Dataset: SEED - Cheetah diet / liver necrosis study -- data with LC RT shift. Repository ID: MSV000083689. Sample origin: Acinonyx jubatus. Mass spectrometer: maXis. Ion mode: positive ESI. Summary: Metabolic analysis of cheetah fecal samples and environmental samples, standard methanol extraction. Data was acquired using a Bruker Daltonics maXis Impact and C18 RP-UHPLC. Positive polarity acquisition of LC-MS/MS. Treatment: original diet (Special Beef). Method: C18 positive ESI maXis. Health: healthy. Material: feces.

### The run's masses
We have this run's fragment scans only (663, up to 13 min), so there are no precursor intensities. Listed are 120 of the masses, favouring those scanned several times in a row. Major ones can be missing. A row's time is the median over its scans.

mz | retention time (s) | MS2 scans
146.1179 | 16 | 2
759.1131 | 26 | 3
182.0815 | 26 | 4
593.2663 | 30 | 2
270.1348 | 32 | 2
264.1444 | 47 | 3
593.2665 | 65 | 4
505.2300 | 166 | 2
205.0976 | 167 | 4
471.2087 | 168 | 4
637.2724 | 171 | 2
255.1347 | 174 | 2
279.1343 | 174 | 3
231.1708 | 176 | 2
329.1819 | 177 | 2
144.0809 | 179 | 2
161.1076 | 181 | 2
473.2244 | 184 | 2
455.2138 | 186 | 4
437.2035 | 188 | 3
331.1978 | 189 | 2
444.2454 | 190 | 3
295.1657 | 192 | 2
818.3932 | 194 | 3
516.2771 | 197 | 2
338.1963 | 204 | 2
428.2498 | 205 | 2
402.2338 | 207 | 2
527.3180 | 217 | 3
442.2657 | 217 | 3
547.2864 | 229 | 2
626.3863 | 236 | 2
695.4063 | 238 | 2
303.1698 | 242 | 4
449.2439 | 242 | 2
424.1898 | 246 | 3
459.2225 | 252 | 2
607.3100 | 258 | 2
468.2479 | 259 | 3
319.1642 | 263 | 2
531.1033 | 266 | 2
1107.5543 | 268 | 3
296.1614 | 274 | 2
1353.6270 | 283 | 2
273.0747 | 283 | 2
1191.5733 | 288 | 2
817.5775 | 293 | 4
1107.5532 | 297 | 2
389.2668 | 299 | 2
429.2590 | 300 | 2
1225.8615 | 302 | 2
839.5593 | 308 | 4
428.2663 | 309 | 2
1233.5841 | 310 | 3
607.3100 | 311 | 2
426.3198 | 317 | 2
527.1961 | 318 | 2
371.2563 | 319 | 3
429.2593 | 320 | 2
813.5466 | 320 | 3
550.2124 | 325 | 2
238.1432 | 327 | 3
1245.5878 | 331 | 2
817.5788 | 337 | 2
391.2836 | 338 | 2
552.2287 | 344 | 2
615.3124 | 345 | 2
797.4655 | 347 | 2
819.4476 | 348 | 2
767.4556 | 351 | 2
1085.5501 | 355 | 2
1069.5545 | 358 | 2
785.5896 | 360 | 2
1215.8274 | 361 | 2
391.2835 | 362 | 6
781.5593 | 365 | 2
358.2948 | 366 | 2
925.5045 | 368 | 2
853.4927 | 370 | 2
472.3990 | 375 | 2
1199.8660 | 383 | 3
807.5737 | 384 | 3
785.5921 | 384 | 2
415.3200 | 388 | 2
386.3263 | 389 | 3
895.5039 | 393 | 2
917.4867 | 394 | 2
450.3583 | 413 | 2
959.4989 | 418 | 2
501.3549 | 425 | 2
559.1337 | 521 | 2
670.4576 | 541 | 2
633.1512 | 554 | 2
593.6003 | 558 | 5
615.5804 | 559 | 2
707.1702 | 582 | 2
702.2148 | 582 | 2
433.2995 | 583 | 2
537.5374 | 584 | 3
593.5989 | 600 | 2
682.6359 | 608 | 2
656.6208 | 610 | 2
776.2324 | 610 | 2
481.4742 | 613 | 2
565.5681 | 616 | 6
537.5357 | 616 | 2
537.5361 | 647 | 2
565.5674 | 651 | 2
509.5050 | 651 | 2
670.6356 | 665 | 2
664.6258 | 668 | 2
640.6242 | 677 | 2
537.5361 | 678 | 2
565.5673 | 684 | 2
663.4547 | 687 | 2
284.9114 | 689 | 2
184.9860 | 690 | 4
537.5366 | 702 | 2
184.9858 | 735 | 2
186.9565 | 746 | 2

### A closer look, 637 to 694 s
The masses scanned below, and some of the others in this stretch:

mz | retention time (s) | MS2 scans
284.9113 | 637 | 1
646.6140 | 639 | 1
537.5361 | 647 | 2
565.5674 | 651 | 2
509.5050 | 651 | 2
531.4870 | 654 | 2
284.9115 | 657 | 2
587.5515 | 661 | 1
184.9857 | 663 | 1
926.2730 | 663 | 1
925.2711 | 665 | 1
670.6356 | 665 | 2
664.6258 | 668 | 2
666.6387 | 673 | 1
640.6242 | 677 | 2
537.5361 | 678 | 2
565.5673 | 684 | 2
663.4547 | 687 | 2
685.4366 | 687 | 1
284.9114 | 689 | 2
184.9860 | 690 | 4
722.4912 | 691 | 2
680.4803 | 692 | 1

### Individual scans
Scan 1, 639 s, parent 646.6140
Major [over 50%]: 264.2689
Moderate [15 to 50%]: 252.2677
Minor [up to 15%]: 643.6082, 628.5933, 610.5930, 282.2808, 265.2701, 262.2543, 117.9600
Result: Lipid: Cer 18:1;O2/24:2 (C42H79NO3, [M+H]+).
Peaks:
  m/z 252.2677 C17H34N+
  m/z 262.2543 C18H32N+
  m/z 264.2689 C18H34N+
  m/z 282.2808 C18H36NO+
  m/z 610.5930 C42H76NO+ (2 H2O lost)

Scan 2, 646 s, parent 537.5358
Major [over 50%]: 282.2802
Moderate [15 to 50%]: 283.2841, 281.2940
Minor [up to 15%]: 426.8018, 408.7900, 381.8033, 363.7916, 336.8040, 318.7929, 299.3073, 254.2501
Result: Tentatively N-[2-(hexadecanoylamino)ethyl]hexadecanamide, CCCCCCCCCCCCCCCC(=O)NCCNC(=O)CCCCCCCCCCCCCCC or a related isomer (C34H68N2O2, [M+H]+). (p = 0.65).
Peaks:
  m/z 254.2501 C16H32NO+
  m/z 281.2940 C18H37N2+
  m/z 282.2802 C18H36NO+
  m/z 299.3073 C18H39N2O+

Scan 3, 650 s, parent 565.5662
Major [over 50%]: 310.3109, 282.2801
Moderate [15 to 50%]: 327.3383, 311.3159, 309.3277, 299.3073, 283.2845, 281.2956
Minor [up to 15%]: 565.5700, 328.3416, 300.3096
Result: [M+H]+ of C36H72N2O2; probably N-[2-(hexadecanoylamino)ethyl]octadecanamide, CCCCCCCCCCCCCCCCCC(=O)NCCNC(=O)CCCCCCCCCCCCCCC or a near isomer. (p = 0.73). Class: Fatty Acyls.
Peaks:
  m/z 281.2956 C18H37N2+
  m/z 282.2801 C18H36NO+
  m/z 299.3073 C18H39N2O+
  m/z 309.3277 C20H41N2+
  m/z 310.3109 C20H40NO+
  m/z 327.3383 C20H43N2O+
  m/z 565.5700 precursor

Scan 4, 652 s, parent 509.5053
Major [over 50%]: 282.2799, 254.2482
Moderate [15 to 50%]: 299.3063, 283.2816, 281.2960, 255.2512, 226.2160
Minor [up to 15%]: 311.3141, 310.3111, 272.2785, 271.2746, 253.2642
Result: Tentatively N-[2-(tetradecanoylamino)ethyl]hexadecanamide, CCCCCCCCCCCCCCCC(=O)NCCNC(=O)CCCCCCCCCCCCC or a related isomer (C32H64N2O2, [M+H]+). (p = 0.50).
Peaks:
  m/z 226.2160 C14H28NO+
  m/z 253.2642 C16H33N2+
  m/z 254.2482 C16H32NO+
  m/z 271.2746 C16H35N2O+
  m/z 281.2960 C18H37N2+
  m/z 282.2799 C18H36NO+
  m/z 299.3063 C18H39N2O+
  m/z 310.3111 C20H40NO+ (C12H25NO lost)

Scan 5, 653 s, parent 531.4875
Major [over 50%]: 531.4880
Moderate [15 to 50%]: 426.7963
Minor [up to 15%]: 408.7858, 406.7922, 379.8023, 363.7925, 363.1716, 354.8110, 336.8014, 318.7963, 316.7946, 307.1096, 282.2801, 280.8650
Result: Comes out with scan 4, and the two masses fit one molecule, C32H64N2O2, as [M+H]+ there and [M+Na]+ here. That would make the ion C32H64N2NaO2+.

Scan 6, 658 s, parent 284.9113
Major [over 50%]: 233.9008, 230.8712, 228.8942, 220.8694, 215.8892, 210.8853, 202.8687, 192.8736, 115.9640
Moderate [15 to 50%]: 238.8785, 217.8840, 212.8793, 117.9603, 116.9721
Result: Reads as inorganic or metal-containing ion. (p = 0.80)

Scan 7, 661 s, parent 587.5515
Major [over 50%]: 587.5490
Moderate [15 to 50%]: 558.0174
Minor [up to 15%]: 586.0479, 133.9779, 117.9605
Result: The ion is C36H72N2NaO2+. This ion alone may not settle the call.

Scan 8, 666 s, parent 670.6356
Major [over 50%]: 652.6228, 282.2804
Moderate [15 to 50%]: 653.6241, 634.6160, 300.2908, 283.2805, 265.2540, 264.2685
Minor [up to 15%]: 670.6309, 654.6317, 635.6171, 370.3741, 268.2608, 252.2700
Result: Ion C41H84NO5+, likely [M+H]+ of C41H83NO5; structure open. (p = 0.96).
Peaks:
  m/z 252.2700 C17H34N+
  m/z 264.2685 C18H34N+
  m/z 265.2540 C18H33O+
  m/z 268.2608 C17H34NO+
  m/z 282.2804 C18H36NO+
  m/z 300.2908 C18H38NO2+
  m/z 634.6160 C41H80NO3+ (2 H2O lost)
  m/z 652.6228 C41H82NO4+ (H2O lost)
  m/z 670.6309 precursor

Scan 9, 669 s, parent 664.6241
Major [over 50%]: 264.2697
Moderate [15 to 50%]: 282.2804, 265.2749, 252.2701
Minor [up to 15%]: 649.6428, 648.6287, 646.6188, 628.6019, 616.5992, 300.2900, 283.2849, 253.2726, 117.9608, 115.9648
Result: Ion C42H82NO4+, likely [M+H]+ of C42H81NO4; structure open. A better scan would help confirm this. (p = 0.82).
Peaks:
  m/z 252.2701 C17H34N+
  m/z 264.2697 C18H34N+
  m/z 282.2804 C18H36NO+
  m/z 300.2900 C18H38NO2+
  m/z 616.5992 C41H78NO2+ (CH4O2 lost)
  m/z 628.6019 C42H78NO2+ (2 H2O lost)
  m/z 646.6188 C42H80NO3+ (H2O lost)

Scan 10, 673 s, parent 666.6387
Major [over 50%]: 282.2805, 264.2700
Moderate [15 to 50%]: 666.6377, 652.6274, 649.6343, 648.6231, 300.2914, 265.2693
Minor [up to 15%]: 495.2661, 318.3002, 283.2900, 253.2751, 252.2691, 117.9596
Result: Ion C42H84NO4+, likely [M+H]+ of C42H83NO4; structure open. (p = 0.95).
Peaks:
  m/z 252.2691 C17H34N+
  m/z 264.2700 C18H34N+
  m/z 282.2805 C18H36NO+
  m/z 300.2914 C18H38NO2+
  m/z 318.3002 C18H40NO3+
  m/z 648.6231 C42H82NO3+ (H2O lost)
  m/z 652.6274 C41H82NO4+ (CH2 lost)
  m/z 666.6377 precursor

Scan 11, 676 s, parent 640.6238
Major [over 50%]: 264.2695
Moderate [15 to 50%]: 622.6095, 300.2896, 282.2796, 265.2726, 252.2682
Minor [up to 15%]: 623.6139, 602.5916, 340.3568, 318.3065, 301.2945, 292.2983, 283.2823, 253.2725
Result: The ion is C40H82NO4+. (p = 0.95).
Peaks:
  m/z 252.2682 C17H34N+
  m/z 264.2695 C18H34N+
  m/z 282.2796 C18H36NO+
  m/z 292.2983 C20H38N+
  m/z 300.2896 C18H38NO2+
  m/z 340.3568 C22H46NO+
  m/z 622.6095 C40H80NO3+ (H2O lost)

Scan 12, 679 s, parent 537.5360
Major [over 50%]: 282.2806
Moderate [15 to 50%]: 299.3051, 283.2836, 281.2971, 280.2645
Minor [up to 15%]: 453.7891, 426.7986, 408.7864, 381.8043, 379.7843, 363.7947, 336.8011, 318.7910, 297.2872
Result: Tentatively N-[2-(hexadecanoylamino)ethyl]hexadecanamide, CCCCCCCCCCCCCCCC(=O)NCCNC(=O)CCCCCCCCCCCCCCC or a related isomer (C34H68N2O2, [M+H]+). (p = 0.63). Class: Fatty Acyls.
Peaks:
  m/z 280.2645 C18H34NO+
  m/z 281.2971 C18H37N2+
  m/z 282.2806 C18H36NO+
  m/z 297.2872 C18H37N2O+
  m/z 299.3051 C18H39N2O+

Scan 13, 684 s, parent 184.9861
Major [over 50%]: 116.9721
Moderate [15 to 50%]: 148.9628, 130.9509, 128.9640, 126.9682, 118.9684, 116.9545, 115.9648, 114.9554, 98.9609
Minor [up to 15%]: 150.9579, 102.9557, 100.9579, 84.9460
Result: Reads as inorganic or metal-containing ion. (p = 0.80)

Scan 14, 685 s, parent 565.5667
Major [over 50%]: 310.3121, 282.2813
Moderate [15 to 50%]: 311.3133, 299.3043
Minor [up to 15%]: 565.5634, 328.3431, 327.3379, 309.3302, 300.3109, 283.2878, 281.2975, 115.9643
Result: Tentatively N-[2-(hexadecanoylamino)ethyl]octadecanamide, CCCCCCCCCCCCCCCCCC(=O)NCCNC(=O)CCCCCCCCCCCCCCC or a related isomer (C36H72N2O2, [M+H]+). A better scan would help confirm this. (p = 0.69).
Peaks:
  m/z 281.2975 C18H37N2+
  m/z 282.2813 C18H36NO+
  m/z 299.3043 C18H39N2O+
  m/z 310.3121 C20H40NO+
  m/z 327.3379 C20H43N2O+
  m/z 565.5634 precursor

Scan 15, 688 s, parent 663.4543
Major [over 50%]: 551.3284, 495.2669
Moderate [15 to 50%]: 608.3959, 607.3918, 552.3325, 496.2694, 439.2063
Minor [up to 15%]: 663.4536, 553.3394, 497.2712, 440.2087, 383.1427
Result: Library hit: Tris(2,4-di-tert-butylphenyl)phosphate; C42H63O4P; [M+H]+; CC(C)(C)c1ccc(OP(=O)(Oc2ccc(C(C)(C)C)cc2C(C)(C)C)Oc2ccc(C(C)(C)C)cc2C(C)(C)C)c(C(C)(C)C)c1.
Peaks:
  m/z 383.1427 C22H24O4P+
  m/z 439.2063 C26H32O4P+
  m/z 495.2669 C30H40O4P+ (C12H24 lost)
  m/z 551.3284 C34H48O4P+ (C8H16 lost)
  m/z 553.3394 C34H50O4P+ (C8H14 lost)
  m/z 607.3918 C38H56O4P+ (C4H8 lost)
  m/z 663.4536 precursor

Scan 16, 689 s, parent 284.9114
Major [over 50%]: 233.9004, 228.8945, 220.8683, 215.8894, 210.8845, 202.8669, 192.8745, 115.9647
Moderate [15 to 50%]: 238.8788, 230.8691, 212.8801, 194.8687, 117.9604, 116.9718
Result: Reads as inorganic or metal-containing ion. A better scan would help confirm this. (p = 0.78)

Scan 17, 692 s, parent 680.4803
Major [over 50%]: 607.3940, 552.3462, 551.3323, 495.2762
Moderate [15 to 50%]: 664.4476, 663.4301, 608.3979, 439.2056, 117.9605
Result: Appears at about the same time as scan 15, and together they fit one molecule, C42H63O4P, as [M+H]+ there and [M+NH4]+ here. That would make the ion C42H67NO4P+.
Peaks:
  m/z 439.2056 C26H32O4P+
  m/z 551.3323 C34H48O4P+ (C8H19N lost)
  m/z 607.3940 C38H56O4P+ (C4H11N lost)
  m/z 664.4476 C41H63NO4P+ (CH4 lost)

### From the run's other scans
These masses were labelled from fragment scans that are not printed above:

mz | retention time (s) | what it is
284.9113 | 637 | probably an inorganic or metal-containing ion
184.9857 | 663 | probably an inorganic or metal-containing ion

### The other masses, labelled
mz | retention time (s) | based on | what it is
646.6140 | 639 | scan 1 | Cer 18:1;O2/24:2, C42H79NO3 [M+H]+
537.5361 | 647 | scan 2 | tentatively N-[2-(hexadecanoylamino)ethyl]hexadecanamide or an isomer, C34H68N2O2 [M+H]+, usually a lab contaminant
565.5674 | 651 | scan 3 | likely N-[2-(hexadecanoylamino)ethyl]octadecanamide or an isomer, C36H72N2O2 [M+H]+, usually a lab contaminant
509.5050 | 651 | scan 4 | tentatively N-[2-(tetradecanoylamino)ethyl]hexadecanamide or an isomer, C32H64N2O2 [M+H]+, usually a lab contaminant
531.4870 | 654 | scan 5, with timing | probably [M+Na]+ of the molecule that gives 509.5050 (C32H64N2O2), usually a lab contaminant
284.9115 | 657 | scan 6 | probably an inorganic or metal-containing ion
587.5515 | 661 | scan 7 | probably C36H72N2NaO2+
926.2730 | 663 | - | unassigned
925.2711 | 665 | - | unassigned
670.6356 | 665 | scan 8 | probably C41H83NO5 [M+H]+
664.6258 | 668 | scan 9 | probably C42H81NO4 [M+H]+
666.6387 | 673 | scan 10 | probably C42H83NO4 [M+H]+
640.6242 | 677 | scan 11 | C40H82NO4+
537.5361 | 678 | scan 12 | tentatively N-[2-(hexadecanoylamino)ethyl]hexadecanamide or an isomer, C34H68N2O2 [M+H]+, usually a lab contaminant
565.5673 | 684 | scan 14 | tentatively N-[2-(hexadecanoylamino)ethyl]octadecanamide or an isomer, C36H72N2O2 [M+H]+, usually a lab contaminant
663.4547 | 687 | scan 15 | putatively Tris(2,4-di-tert-butylphenyl)phosphate, C42H63O4P [M+H]+, usually a lab contaminant
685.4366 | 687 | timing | probably [M+Na]+ of the molecule that gives 663.4547 (putatively Tris(2,4-di-tert-butylphenyl)phosphate), usually a lab contaminant
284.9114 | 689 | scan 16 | probably an inorganic or metal-containing ion
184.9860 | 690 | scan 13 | probably an inorganic or metal-containing ion
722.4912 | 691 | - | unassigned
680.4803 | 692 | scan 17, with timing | probably [M+NH4]+ of the molecule that gives 663.4547 (putatively Tris(2,4-di-tert-butylphenyl)phosphate), usually a lab contaminant

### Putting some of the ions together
- At 651 s, 2 masses probably come from one molecule, tentatively N-[2-(tetradecanoylamino)ethyl]hexadecanamide or an isomer (C32H64N2O2), usually a lab contaminant: 509.5050 [M+H]+ and 531.4870 [M+Na]+.
- At 687 s, 3 masses probably come from one molecule, putatively Tris(2,4-di-tert-butylphenyl)phosphate (C42H63O4P), usually a lab contaminant: 663.4547 [M+H]+, 685.4366 [M+Na]+ and 680.4803 [M+NH4]+.